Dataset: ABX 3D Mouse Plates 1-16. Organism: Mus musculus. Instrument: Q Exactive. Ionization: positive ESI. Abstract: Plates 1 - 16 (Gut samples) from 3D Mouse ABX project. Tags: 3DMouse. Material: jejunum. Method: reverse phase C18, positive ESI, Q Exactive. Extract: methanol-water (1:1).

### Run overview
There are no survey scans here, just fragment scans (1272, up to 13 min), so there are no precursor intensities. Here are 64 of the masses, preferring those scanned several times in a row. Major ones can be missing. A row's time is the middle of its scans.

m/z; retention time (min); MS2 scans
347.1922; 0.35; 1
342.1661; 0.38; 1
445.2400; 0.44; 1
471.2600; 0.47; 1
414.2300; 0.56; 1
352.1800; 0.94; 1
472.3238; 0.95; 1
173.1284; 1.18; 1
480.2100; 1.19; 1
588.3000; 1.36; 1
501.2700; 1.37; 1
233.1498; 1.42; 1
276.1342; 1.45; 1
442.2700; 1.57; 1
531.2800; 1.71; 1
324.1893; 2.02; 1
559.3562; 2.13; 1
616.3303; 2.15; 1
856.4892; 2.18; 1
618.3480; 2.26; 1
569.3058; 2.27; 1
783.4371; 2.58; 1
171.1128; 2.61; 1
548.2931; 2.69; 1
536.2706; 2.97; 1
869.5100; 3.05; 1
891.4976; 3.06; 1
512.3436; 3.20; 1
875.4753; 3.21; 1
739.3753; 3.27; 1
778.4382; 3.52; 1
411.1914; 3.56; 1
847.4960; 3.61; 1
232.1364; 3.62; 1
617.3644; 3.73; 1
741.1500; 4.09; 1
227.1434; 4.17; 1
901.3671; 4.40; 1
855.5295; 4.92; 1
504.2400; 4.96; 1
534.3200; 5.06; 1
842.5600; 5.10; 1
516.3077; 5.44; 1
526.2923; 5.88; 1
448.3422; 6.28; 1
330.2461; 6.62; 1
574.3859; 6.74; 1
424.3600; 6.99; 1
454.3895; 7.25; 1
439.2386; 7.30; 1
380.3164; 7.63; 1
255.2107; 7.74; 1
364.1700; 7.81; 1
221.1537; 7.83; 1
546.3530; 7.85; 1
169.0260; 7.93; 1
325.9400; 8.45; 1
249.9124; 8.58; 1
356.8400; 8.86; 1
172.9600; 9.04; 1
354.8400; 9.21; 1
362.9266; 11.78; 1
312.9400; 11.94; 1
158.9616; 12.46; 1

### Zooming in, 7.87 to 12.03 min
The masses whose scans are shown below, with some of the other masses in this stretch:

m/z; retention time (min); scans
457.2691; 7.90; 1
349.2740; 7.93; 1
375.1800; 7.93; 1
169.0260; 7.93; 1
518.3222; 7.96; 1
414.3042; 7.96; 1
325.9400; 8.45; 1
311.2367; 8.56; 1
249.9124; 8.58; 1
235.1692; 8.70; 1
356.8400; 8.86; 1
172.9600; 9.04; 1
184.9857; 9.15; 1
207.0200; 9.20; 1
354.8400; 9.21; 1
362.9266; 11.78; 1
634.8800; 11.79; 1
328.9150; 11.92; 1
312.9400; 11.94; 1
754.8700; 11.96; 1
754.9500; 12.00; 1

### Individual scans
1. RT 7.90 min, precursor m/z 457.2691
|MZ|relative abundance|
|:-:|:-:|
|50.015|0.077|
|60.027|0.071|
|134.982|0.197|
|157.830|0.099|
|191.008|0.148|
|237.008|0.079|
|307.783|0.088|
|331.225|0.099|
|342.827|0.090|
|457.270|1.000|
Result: Ion C22H43NaO6P+, likely [M+Na]+ of C22H43O6P; structure open. This scan alone may not settle the call. Estimated probability 0.79.
Peak assignments:
457.270 C22H43NaO6P+ (precursor)
191.008 C4H9NaO5P+
134.982 CH5NaO4P+
50.015 C4H2+•

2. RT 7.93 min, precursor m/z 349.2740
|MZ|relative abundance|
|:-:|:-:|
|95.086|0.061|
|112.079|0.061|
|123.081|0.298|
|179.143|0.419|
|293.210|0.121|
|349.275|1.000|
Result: Tentatively 12,15-Epoxy-13,14-dimethyleicosa-10,12,14-trienoic acid, CCCCCc1oc(C=CCCCCCCCCC(=O)O)c(C)c1C or a related isomer (C22H36O3, [M+H]+). Estimated probability 0.50.
Peak assignments:
349.275 C22H37O3+ (precursor)
293.210 C18H29O3+
179.143 C12H19O+
123.081 C8H11O+
95.086 C7H11+
Ranked candidates for C22H36O3 [M+H]+:
12,15-Epoxy-13,14-dimethyleicosa-10,12,14-trienoic acid, CCCCCc1oc(C=CCCCCCCCCC(=O)O)c(C)c1C: 0.38
none of these: 0.62

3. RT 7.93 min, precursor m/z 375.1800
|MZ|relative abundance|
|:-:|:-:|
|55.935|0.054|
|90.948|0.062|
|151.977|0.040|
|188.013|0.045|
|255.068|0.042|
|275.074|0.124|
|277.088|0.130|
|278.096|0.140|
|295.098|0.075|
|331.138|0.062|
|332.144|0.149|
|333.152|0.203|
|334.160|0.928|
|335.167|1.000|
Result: Best ion formula, uncertain: C22H23N4O2+. This scan alone may not settle the call. Some main peaks are unassigned, so the spectrum may be mixed.

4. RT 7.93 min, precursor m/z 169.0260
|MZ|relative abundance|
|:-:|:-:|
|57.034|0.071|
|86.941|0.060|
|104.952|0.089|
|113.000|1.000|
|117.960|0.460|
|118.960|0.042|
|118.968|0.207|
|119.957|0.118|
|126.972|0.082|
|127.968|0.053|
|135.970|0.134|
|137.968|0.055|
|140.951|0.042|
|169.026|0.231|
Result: Ion C4H10O5P+, likely [M+H]+ of C4H9O5P; structure open. This scan alone may not settle the call. Estimated probability 0.84.
Peak assignments:
169.026 C4H10O5P+ (precursor)
113.000 CH6O4P+
57.034 C3H5O+
Ranked candidates for C4H9O5P [M+H]+:
methyl oxiran-2-ylmethyl hydrogen phosphate, COP(=O)(O)OCC1CO1: 0.12
COP1(=O)OCC(O)CO1: 0.03
none of these: 0.85

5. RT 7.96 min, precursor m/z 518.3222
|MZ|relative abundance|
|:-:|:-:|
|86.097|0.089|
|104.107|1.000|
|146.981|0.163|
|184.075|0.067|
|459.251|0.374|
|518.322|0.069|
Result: Likely the lipid LPC 16:0 (C24H50NO7P, [M+Na]+). Estimated probability 0.72.
Peak assignments:
518.322 C24H50NNaO7P+ (precursor)
146.981 C2H5NaO4P+
104.107 C5H14NO+
86.097 C5H12N+

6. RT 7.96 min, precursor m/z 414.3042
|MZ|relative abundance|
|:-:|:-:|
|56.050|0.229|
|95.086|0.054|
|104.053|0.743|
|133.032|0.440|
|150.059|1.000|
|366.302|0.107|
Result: Likely the lipid FA 18:1 amide of methionine (C23H43NO3S, [M+H]+). Estimated probability 0.79.
Peak assignments:
366.302 C22H40NO3+
150.059 C5H12NO2S+
133.032 C5H9O2S+
104.053 C4H10NS+
95.086 C7H11+
56.050 C3H6N+

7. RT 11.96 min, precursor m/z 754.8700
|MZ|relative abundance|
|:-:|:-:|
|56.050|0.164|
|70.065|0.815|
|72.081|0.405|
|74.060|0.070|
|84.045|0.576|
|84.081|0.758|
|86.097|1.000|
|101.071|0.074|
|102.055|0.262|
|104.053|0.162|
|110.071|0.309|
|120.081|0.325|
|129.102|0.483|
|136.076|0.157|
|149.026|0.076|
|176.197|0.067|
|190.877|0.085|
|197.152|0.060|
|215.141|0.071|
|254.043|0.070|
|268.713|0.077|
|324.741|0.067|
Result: Fragments with one fitting formula: 136.076 C8H10NO+, 120.081 C8H10N+, 110.071 C5H8N3+, 102.055 C4H8NO2+, 101.071 C4H9N2O+, 86.097 C5H12N+, 84.081 C5H10N+, 84.045 C4H6NO+, 74.060 C3H8NO+, 72.081 C4H10N+, 70.065 C4H8N+, 56.050 C3H6N+.

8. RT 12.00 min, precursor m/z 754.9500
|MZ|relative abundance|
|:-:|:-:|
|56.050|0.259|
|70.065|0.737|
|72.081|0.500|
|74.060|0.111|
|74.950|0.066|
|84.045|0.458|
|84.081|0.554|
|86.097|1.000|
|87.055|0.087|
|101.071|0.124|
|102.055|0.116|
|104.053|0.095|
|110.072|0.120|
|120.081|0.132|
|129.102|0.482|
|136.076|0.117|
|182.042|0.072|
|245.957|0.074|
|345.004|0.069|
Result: Fragments with one fitting formula: 136.076 C8H10NO+, 120.081 C8H10N+, 102.055 C4H8NO2+, 101.071 C4H9N2O+, 87.055 C3H7N2O+, 86.097 C5H12N+, 84.081 C5H10N+, 84.045 C4H6NO+, 74.060 C3H8NO+, 72.081 C4H10N+, 70.065 C4H8N+, 56.050 C3H6N+.

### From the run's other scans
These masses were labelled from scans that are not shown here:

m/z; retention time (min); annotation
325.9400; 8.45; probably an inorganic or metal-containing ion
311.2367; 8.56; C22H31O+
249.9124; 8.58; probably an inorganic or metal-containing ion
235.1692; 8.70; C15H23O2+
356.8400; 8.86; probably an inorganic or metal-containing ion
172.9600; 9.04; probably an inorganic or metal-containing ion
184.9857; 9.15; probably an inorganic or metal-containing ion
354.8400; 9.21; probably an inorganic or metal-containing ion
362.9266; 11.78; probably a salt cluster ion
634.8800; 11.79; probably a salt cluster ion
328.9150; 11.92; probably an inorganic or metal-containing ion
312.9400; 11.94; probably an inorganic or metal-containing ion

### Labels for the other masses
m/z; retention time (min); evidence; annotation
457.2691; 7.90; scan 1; probably C22H43O6P [M+Na]+
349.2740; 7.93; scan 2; tentatively 12,15-Epoxy-13,14-dimethyleicosa-10,12,14-trienoic acid or an isomer, C22H36O3 [M+H]+
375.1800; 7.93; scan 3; tentatively C22H23N4O2+ (the spectrum may be mixed)
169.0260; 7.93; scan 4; probably C4H9O5P [M+H]+
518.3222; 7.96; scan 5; likely LPC 16:0, C24H50NO7P [M+Na]+
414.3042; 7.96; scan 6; likely FA 18:1 amide of methionine, C23H43NO3S [M+H]+
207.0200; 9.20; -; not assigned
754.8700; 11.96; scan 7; not assigned
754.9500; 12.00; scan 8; not assigned